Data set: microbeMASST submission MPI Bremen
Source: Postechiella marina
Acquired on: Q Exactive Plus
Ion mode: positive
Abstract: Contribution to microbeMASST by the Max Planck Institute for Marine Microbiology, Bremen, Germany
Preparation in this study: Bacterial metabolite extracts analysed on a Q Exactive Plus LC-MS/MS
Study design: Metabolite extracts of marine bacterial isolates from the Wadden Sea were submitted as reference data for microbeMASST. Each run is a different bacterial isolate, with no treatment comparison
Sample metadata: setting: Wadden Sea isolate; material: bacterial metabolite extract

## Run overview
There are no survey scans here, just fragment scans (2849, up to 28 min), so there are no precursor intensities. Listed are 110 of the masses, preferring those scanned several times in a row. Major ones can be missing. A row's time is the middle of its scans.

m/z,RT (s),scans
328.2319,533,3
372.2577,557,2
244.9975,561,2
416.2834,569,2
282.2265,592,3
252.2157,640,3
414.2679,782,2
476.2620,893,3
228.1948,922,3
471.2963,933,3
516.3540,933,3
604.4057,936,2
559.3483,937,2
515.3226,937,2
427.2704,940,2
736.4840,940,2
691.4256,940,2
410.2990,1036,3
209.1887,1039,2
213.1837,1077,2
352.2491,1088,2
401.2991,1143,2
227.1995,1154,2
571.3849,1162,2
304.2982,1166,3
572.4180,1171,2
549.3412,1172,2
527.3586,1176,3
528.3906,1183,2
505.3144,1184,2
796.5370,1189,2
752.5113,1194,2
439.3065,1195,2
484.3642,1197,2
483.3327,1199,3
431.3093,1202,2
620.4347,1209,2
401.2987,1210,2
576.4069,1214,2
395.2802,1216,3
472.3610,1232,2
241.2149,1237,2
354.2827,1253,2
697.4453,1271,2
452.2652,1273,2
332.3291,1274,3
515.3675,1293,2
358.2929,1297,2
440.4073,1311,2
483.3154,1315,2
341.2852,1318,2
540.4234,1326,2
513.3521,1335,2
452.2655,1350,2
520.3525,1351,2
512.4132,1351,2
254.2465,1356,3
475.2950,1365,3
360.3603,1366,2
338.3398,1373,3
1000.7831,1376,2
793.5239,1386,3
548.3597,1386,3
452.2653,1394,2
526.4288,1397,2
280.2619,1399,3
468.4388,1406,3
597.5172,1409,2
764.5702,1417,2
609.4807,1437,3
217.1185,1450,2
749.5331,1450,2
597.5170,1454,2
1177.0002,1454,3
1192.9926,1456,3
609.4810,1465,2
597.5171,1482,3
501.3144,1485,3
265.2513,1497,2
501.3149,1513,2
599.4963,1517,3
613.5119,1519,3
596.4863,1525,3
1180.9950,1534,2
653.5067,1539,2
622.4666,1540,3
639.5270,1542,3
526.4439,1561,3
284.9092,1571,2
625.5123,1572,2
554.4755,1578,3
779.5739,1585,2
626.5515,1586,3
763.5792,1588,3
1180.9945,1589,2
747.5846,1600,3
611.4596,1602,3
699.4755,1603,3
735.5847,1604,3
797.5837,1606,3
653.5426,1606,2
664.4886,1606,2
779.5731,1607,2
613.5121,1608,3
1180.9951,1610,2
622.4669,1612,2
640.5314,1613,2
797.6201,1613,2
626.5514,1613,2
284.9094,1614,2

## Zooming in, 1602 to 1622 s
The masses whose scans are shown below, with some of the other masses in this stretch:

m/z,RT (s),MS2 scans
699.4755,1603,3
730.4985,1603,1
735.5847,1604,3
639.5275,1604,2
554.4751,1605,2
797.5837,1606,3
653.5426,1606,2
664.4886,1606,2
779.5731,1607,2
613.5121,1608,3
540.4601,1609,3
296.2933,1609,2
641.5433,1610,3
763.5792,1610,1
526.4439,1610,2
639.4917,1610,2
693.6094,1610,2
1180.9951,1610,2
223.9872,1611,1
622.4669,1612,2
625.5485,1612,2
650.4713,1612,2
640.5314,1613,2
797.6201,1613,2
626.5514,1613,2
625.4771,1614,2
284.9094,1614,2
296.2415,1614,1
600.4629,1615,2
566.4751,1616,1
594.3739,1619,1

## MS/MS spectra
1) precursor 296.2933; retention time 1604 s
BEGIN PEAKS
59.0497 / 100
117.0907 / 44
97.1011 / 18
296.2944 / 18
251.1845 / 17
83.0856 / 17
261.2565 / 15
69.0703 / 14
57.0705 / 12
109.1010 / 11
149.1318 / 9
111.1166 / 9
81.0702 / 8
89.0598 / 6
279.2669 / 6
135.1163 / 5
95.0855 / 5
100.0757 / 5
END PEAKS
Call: Composition C19H38NO+; not identified further.
Fragment ions: m/z 57.0705 C4H9+; m/z 59.0497 C3H7O+; m/z 69.0703 C5H9+; m/z 81.0702 C6H9+; m/z 83.0856 C6H11+; m/z 95.0855 C7H11+; m/z 97.1011 C7H13+; m/z 100.0757 C5H10NO+; m/z 109.1010 C8H13+; m/z 111.1166 C8H15+; m/z 135.1163 C10H15+; m/z 149.1318 C11H17+; m/z 261.2565 C19H33+; m/z 279.2669 C19H35O+; m/z 296.2944 precursor

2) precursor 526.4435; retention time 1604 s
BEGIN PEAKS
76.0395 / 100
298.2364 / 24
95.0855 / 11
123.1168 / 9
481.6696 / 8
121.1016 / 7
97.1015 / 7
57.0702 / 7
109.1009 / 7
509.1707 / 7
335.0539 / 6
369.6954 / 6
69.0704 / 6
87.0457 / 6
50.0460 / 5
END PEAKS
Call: Composition C31H60NO5+; not identified further.
Fragment ions: m/z 57.0702 C4H9+; m/z 69.0704 C5H9+; m/z 76.0395 C2H6NO2+; m/z 95.0855 C7H11+; m/z 97.1015 C7H13+; m/z 109.1009 C8H13+; m/z 121.1016 C9H13+; m/z 123.1168 C9H15+; m/z 298.2364 C17H32NO3+

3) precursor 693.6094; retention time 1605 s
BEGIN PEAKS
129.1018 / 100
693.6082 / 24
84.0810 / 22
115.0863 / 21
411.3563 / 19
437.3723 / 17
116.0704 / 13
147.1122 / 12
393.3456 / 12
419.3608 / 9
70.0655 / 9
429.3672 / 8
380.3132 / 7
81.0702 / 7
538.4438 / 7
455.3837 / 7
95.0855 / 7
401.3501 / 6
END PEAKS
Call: Likely formula C42H80N2O5 ([M+H]+, ion C42H81N2O5+).
Possible structures for C42H80N2O5 [M+H]+ (probability): CCCCCCCCC=CCCCCCCCC(=O)OC(CCCCCCCCCCCCCCC)CC(=O)NC(CCCCN)C(=O)O (in silico): 0.07; CCCCCCCCCCCCCCCC(CC(=O)NC(CCCN)C(=O)O)OC(=O)CCCCCCCCCC1CC1CCCCCC: 0.03; other: 0.90
Fragment ions: m/z 70.0655 C4H8N+; m/z 81.0702 C6H9+; m/z 84.0810 C5H10N+; m/z 95.0855 C7H11+; m/z 115.0863 C5H11N2O+; m/z 116.0704 C5H10NO2+; m/z 129.1018 C6H13N2O+; m/z 147.1122 C6H15N2O2+; m/z 393.3456 C24H45N2O2+; m/z 411.3563 C24H47N2O3+; m/z 419.3608 C26H47N2O2+; m/z 429.3672 C24H49N2O4+; m/z 437.3723 C26H49N2O3+; m/z 455.3837 C26H51N2O4+; m/z 538.4438 C32H60NO5+; m/z 693.6082 precursor

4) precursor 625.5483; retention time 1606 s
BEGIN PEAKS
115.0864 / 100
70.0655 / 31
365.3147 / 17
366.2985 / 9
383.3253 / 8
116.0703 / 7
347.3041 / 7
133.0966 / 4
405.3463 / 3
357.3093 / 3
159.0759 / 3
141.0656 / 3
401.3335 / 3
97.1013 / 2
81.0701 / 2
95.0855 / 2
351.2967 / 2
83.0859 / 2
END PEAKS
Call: Likely formula C37H72N2O5 ([M+H]+, ion C37H73N2O5+).
Possible structures for C37H72N2O5 [M+H]+ (probability): Ornithine-containing lipid, CC(C)CCCCCCCCCCCC(=O)OC(CCCCCCCCCCCC(C)C)CC(=O)NC(CCCN)C(=O)O: 0.15; CCCCCCCCCCCCCCC(CC(=O)NC(CCCN)C(=O)O)OC(=O)CCCCCCCCCCCC(C)C (in silico): 0.06; CCCCCCCCCCCCCCC(=O)OC(CCCCCCCCCCCCCC)CC(=O)NC(CCCN)C(=O)O (in silico): 0.03; other: 0.76
Fragment ions: m/z 70.0655 C4H8N+; m/z 115.0864 C5H11N2O+; m/z 116.0703 C5H10NO2+; m/z 133.0966 C5H13N2O2+; m/z 365.3147 C22H41N2O2+; m/z 366.2985 C22H40NO3+; m/z 383.3253 C22H43N2O3+

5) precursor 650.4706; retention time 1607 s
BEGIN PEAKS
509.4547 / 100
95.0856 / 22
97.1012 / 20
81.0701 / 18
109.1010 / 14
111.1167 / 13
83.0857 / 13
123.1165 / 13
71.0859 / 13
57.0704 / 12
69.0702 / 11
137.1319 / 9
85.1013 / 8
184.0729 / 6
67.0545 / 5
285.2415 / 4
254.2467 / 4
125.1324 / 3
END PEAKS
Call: Composition C34H69NO8P+; not identified further. Likely class: Glycerophospholipids.
Fragment ions: m/z 57.0704 C4H9+; m/z 67.0545 C5H7+; m/z 69.0702 C5H9+; m/z 71.0859 C5H11+; m/z 81.0701 C6H9+; m/z 83.0857 C6H11+; m/z 85.1013 C6H13+; m/z 95.0856 C7H11+; m/z 97.1012 C7H13+; m/z 109.1010 C8H13+; m/z 111.1167 C8H15+; m/z 123.1165 C9H15+; m/z 137.1319 C10H17+; m/z 184.0729 C5H15NO4P+; m/z 509.4547 C32H61O4+

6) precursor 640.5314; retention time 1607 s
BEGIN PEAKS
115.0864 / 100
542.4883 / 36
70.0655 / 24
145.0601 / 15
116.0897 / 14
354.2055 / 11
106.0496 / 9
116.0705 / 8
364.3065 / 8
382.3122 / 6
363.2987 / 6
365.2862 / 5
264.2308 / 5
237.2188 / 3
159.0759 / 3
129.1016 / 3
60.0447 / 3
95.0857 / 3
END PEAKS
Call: Likely formula C37H70N2O6 ([M+H]+, ion C37H71N2O6+). The selected precursor is its M+1 isotope peak.

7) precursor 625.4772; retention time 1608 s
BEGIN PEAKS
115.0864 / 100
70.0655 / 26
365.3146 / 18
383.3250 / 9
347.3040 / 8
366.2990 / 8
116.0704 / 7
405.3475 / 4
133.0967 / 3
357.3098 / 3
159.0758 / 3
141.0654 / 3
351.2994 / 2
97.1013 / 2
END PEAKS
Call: Likely formula C35H64N2O7 ([M+H]+, ion C35H65N2O7+). Likely class: Carboxylic acids and derivatives.
Fragment ions: m/z 70.0655 C4H8N+; m/z 115.0864 C5H11N2O+; m/z 116.0704 C5H10NO2+; m/z 347.3040 C22H39N2O+; m/z 365.3146 C22H41N2O2+; m/z 366.2990 C22H40NO3+; m/z 383.3250 C22H43N2O3+

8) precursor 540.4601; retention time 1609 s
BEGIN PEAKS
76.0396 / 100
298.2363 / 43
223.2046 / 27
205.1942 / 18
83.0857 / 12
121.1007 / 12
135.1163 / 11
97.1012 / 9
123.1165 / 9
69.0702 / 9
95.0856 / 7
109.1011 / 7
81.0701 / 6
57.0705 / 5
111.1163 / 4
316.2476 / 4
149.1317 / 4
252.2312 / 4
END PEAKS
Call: Composition C32H62NO5+; not identified further. Likely class: Carboxylic acids and derivatives.
Fragment ions: m/z 57.0705 C4H9+; m/z 69.0702 C5H9+; m/z 76.0396 C2H6NO2+; m/z 81.0701 C6H9+; m/z 83.0857 C6H11+; m/z 95.0856 C7H11+; m/z 97.1012 C7H13+; m/z 109.1011 C8H13+; m/z 111.1163 C8H15+; m/z 121.1007 C9H13+; m/z 123.1165 C9H15+; m/z 135.1163 C10H15+; m/z 149.1317 C11H17+; m/z 205.1942 C15H25+; m/z 223.2046 C15H27O+; m/z 298.2363 C17H32NO3+; m/z 316.2476 C17H34NO4+

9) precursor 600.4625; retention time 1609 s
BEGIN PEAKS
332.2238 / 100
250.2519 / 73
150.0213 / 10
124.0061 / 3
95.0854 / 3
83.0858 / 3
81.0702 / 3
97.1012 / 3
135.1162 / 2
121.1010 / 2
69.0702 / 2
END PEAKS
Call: Composition C34H66NO5S+; not identified further. Likely class: Fatty Acyls.
Possible structures (probability): Flavocristamide A, CC(C)CCCCCCCCCC=CC(O)C(CS(=O)(=O)O)NC(=O)CC(O)CCCCCCCCCCCC(C)C as [M+H-H2O]+: 0.19; CCCCCCCC=CCCCCCCCC(=O)NC(CS(=O)(=O)O)C(O)C=CCCCCCCCCCCCC as [M+H]+: 0.05; other: 0.76
Fragment ions: m/z 150.0213 C4H8NO3S+; m/z 250.2519 C17H32N+; m/z 332.2238 C17H34NO3S+

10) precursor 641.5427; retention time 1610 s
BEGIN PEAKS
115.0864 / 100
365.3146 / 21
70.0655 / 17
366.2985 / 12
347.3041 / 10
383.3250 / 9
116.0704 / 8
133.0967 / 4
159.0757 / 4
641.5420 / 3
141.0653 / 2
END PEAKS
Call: Likely formula C37H72N2O6 ([M+H]+, ion C37H73N2O6+).
Possible structures for C37H72N2O6 [M+H]+ (probability): CC(C)CCCCCCCCCCCC(CC(=O)NC(CCCN)C(=O)O)OC(=O)CC(O)CCCCCCCCCC(C)C (in silico): 0.12; CC(C)CCCCCCCCCCCC(O)CC(=O)NC(CCCN)C(=O)OC(CCCCCCCCCC(C)C)CC(=O)O (in silico): 0.04; other: 0.84
Fragment ions: m/z 70.0655 C4H8N+; m/z 115.0864 C5H11N2O+; m/z 116.0704 C5H10NO2+; m/z 347.3041 C22H39N2O+; m/z 365.3146 C22H41N2O2+; m/z 366.2985 C22H40NO3+; m/z 383.3250 C22H43N2O3+; m/z 641.5420 precursor

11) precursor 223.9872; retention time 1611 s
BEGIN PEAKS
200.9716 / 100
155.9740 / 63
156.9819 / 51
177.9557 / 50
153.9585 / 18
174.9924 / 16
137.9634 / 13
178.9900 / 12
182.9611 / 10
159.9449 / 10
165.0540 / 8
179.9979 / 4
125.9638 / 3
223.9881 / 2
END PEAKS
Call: Reads as inorganic or metal-containing ion.

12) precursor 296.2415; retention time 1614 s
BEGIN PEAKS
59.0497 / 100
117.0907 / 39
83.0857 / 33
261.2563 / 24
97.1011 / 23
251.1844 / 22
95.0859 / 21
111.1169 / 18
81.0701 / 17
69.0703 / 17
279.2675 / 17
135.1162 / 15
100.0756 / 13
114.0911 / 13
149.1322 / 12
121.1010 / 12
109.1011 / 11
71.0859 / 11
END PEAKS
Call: Tentative composition C14H34NO5+. A better scan would help confirm this.
Possible structures for C14H30O5 [M+NH4]+ (probability): CCOCC(C)OCC(C)OCC(C)OCC(C)O: 0.17; 2-[2-[2-(2-ethoxypropoxy)propoxy]propoxy]propan-1-ol, CCOC(C)COC(C)COC(C)COC(C)CO: 0.05; other: 0.78
Fragment ions: m/z 59.0497 C3H7O+; m/z 69.0703 C5H9+; m/z 71.0859 C5H11+; m/z 81.0701 C6H9+; m/z 83.0857 C6H11+; m/z 95.0859 C7H11+; m/z 97.1011 C7H13+; m/z 109.1011 C8H13+; m/z 111.1169 C8H15+; m/z 117.0907 C6H13O2+; m/z 121.1010 C9H13+; m/z 135.1162 C10H15+; m/z 149.1322 C11H17+; m/z 251.1844 C12H27O5+

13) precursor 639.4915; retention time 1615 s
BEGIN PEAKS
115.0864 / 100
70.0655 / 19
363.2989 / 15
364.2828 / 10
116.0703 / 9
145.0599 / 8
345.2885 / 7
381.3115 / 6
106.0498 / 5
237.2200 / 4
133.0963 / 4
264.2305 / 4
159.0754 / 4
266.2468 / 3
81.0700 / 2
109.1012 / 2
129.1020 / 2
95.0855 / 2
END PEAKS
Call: Tentatively CCCC=CC(CCCCCCC(=O)NCC(=O)NC(CO)C(=O)O)OC(=O)CCCCCCCCCCCCCCCCC or a related isomer (C36H66N2O7, [M+H]+). Likely class: Carboxylic acids and derivatives.
Fragment ions: m/z 70.0655 C4H8N+; m/z 106.0498 C3H8NO3+; m/z 115.0864 C5H11N2O+; m/z 116.0703 C5H10NO2+; m/z 133.0963 C5H13N2O2+; m/z 145.0599 C5H9N2O3+; m/z 237.2200 C16H29O+; m/z 345.2885 C22H37N2O+; m/z 363.2989 C22H39N2O2+; m/z 364.2828 C22H38NO3+; m/z 381.3115 C22H41N2O3+

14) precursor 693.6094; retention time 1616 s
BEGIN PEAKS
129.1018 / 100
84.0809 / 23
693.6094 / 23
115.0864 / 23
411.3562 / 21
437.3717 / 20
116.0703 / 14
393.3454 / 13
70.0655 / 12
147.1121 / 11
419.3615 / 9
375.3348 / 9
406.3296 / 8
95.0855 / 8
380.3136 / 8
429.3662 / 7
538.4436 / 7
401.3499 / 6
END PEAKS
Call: Likely formula C42H80N2O5 ([M+H]+, ion C42H81N2O5+).
Possible structures for C42H80N2O5 [M+H]+ (probability): CCCCCCCCC=CCCCCCCCC(=O)OC(CCCCCCCCCCCCCCC)CC(=O)NC(CCCCN)C(=O)O (in silico): 0.07; CCCCCCCCCCCCCCCC(CC(=O)NC(CCCN)C(=O)O)OC(=O)CCCCCCCCCC1CC1CCCCCC: 0.03; other: 0.90
Fragment ions: m/z 70.0655 C4H8N+; m/z 84.0809 C5H10N+; m/z 95.0855 C7H11+; m/z 115.0864 C5H11N2O+; m/z 116.0703 C5H10NO2+; m/z 129.1018 C6H13N2O+; m/z 147.1121 C6H15N2O2+; m/z 375.3348 C24H43N2O+; m/z 393.3454 C24H45N2O2+; m/z 406.3296 C25H44NO3+; m/z 411.3562 C24H47N2O3+; m/z 419.3615 C26H47N2O2+; m/z 429.3662 C24H49N2O4+; m/z 437.3717 C26H49N2O3+; m/z 538.4436 C32H60NO5+; m/z 693.6094 precursor

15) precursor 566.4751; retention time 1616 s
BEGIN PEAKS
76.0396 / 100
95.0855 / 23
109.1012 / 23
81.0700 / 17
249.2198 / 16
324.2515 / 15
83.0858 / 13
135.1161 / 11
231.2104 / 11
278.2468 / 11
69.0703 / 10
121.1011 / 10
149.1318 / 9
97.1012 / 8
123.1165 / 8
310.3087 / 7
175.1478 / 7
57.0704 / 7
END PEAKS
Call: Composition C34H64NO5+; not identified further. Likely class: Carboxylic acids and derivatives.
Fragment ions: m/z 57.0704 C4H9+; m/z 69.0703 C5H9+; m/z 76.0396 C2H6NO2+; m/z 81.0700 C6H9+; m/z 83.0858 C6H11+; m/z 95.0855 C7H11+; m/z 97.1012 C7H13+; m/z 109.1012 C8H13+; m/z 121.1011 C9H13+; m/z 123.1165 C9H15+; m/z 135.1161 C10H15+; m/z 149.1318 C11H17+; m/z 175.1478 C13H19+; m/z 231.2104 C17H27+; m/z 249.2198 C17H29O+; m/z 278.2468 C18H32NO+; m/z 310.3087 C20H40NO+; m/z 324.2515 C19H34NO3+

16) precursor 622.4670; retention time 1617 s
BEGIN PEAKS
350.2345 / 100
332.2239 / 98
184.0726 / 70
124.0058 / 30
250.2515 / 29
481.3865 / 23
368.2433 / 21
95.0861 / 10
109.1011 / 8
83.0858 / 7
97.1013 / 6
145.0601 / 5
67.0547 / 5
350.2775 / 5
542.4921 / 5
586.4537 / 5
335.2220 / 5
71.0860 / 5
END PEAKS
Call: Low-mass fragments fit 145.0601 C5H9N2O3+, 109.1011 C8H13+, 97.1013 C7H13+, 83.0858 C6H11+, 67.0547 C5H7+. No confident formula. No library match.

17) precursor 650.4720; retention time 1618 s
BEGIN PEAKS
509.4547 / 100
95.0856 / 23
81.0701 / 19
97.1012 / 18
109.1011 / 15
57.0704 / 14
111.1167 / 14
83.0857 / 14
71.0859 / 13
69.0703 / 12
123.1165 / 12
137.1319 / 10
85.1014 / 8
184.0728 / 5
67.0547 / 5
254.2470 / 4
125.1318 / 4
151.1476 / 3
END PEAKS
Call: Composition C34H69NO8P+; not identified further. Likely class: Glycerophospholipids.
Fragment ions: m/z 57.0704 C4H9+; m/z 67.0547 C5H7+; m/z 69.0703 C5H9+; m/z 71.0859 C5H11+; m/z 81.0701 C6H9+; m/z 83.0857 C6H11+; m/z 85.1014 C6H13+; m/z 95.0856 C7H11+; m/z 97.1012 C7H13+; m/z 109.1011 C8H13+; m/z 111.1167 C8H15+; m/z 123.1165 C9H15+; m/z 137.1319 C10H17+; m/z 184.0728 C5H15NO4P+; m/z 254.2470 C16H32NO+; m/z 509.4547 C32H61O4+

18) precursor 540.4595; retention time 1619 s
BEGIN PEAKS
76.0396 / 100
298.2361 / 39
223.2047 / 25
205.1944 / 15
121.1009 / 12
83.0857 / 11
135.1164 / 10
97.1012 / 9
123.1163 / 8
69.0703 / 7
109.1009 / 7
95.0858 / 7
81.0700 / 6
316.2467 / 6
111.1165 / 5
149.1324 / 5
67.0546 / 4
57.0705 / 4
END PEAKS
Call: Composition C32H62NO5+; not identified further. Likely class: Carboxylic acids and derivatives.
Fragment ions: m/z 57.0705 C4H9+; m/z 67.0546 C5H7+; m/z 69.0703 C5H9+; m/z 76.0396 C2H6NO2+; m/z 81.0700 C6H9+; m/z 83.0857 C6H11+; m/z 95.0858 C7H11+; m/z 97.1012 C7H13+; m/z 109.1009 C8H13+; m/z 111.1165 C8H15+; m/z 121.1009 C9H13+; m/z 123.1163 C9H15+; m/z 135.1164 C10H15+; m/z 149.1324 C11H17+; m/z 205.1944 C15H25+; m/z 223.2047 C15H27O+; m/z 298.2361 C17H32NO3+; m/z 316.2467 C17H34NO4+

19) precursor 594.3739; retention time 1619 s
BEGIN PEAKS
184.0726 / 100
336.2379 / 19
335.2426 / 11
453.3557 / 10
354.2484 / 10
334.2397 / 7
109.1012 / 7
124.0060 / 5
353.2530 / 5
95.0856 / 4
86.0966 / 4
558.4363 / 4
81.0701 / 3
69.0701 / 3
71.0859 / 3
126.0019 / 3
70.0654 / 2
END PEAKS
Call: Tentative composition C29H57NO9P+.
Fragment ions: m/z 86.0966 C5H12N+; m/z 95.0856 C7H11+; m/z 109.1012 C8H13+; m/z 184.0726 C5H15NO4P+; m/z 335.2426 C17H35O6+; m/z 336.2379 C16H34NO6+; m/z 453.3557 C27H49O5+

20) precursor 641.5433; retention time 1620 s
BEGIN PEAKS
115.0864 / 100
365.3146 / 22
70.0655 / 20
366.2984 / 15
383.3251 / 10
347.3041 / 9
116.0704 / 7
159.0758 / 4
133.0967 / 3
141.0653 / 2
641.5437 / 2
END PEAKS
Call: Likely formula C37H72N2O6 ([M+H]+, ion C37H73N2O6+). Likely class: Carboxylic acids and derivatives.
Possible structures for C37H72N2O6 [M+H]+ (probability): CC(C)CCCCCCCCCCCC(CC(=O)NC(CCCN)C(=O)O)OC(=O)CC(O)CCCCCCCCCC(C)C (in silico): 0.12; CC(C)CCCCCCCCCCCC(O)CC(=O)NC(CCCN)C(=O)OC(CCCCCCCCCC(C)C)CC(=O)O (in silico): 0.04; other: 0.84
Fragment ions: m/z 70.0655 C4H8N+; m/z 115.0864 C5H11N2O+; m/z 116.0704 C5H10NO2+; m/z 159.0758 C6H11N2O3+; m/z 347.3041 C22H39N2O+; m/z 365.3146 C22H41N2O2+; m/z 366.2984 C22H40NO3+; m/z 383.3251 C22H43N2O3+; m/z 641.5437 precursor

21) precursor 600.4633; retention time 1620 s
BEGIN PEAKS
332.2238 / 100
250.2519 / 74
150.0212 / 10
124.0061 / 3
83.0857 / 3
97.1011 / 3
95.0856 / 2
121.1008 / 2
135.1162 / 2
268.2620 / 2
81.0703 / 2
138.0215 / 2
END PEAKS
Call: Composition C34H66NO5S+; not identified further.
Possible structures (probability): Flavocristamide A, CC(C)CCCCCCCCCC=CC(O)C(CS(=O)(=O)O)NC(=O)CC(O)CCCCCCCCCCCC(C)C as [M+H-H2O]+: 0.19; CCCCCCCC=CCCCCCCCC(=O)NC(CS(=O)(=O)O)C(O)C=CCCCCCCCCCCCC as [M+H]+: 0.05; other: 0.76
Fragment ions: m/z 150.0212 C4H8NO3S+; m/z 250.2519 C17H32N+; m/z 332.2238 C17H34NO3S+

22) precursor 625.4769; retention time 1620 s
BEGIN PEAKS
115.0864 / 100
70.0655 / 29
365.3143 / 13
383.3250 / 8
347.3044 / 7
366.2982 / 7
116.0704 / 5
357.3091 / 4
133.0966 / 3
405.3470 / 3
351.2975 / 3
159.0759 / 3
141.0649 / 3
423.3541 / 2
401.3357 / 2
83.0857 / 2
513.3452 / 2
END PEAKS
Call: Likely formula C35H64N2O7 ([M+H]+, ion C35H65N2O7+).
Fragment ions: m/z 70.0655 C4H8N+; m/z 115.0864 C5H11N2O+; m/z 116.0704 C5H10NO2+; m/z 347.3044 C22H39N2O+; m/z 365.3143 C22H41N2O2+; m/z 366.2982 C22H40NO3+; m/z 383.3250 C22H43N2O3+

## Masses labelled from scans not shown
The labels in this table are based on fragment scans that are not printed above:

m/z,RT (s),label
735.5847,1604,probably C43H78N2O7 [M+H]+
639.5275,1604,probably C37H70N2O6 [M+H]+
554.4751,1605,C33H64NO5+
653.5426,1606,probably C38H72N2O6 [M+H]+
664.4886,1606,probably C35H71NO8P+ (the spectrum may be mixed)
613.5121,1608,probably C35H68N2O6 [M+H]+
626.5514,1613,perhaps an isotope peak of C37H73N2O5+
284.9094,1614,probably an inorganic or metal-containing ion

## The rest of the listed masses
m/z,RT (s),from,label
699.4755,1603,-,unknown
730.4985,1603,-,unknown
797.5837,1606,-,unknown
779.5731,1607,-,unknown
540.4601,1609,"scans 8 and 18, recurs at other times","C32H62NO5+ (perhaps background, or a peak's tail)"
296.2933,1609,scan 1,C19H38NO+
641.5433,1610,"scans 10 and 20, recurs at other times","probably C37H72N2O6 [M+H]+ (perhaps background, or a peak's tail)"
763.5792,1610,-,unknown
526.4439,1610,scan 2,C31H60NO5+
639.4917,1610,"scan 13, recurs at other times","tentatively CCCC=CC(CCCCCCC(=O)NCC(=O)NC(CO)C(=O)O)OC(=O)CCCCCCCCCCCCCCCCC or an isomer, C36H66N2O7 [M+H]+ (perhaps background, or a peak's tail)"
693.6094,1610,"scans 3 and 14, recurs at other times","probably C42H80N2O5 [M+H]+ (perhaps background, or a peak's tail)"
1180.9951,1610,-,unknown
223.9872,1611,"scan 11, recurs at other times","probably an inorganic or metal-containing ion (perhaps background, or a peak's tail)"
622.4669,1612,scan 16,unknown
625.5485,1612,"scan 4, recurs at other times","probably C37H72N2O5 [M+H]+ (perhaps background, or a peak's tail)"
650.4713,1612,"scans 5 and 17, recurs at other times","C34H69NO8P+ (perhaps background, or a peak's tail)"
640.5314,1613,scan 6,perhaps an isotope peak of C37H71N2O6+
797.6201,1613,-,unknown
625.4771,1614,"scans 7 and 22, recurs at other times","probably C35H64N2O7 [M+H]+ (perhaps background, or a peak's tail)"
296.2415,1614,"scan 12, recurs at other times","tentatively C14H34NO5+ (perhaps background, or a peak's tail)"
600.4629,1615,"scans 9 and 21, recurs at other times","C34H66NO5S+ (perhaps background, or a peak's tail)"
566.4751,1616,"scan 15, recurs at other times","C34H64NO5+ (perhaps background, or a peak's tail)"
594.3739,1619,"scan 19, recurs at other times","tentatively C29H57NO9P+ (perhaps background, or a peak's tail)"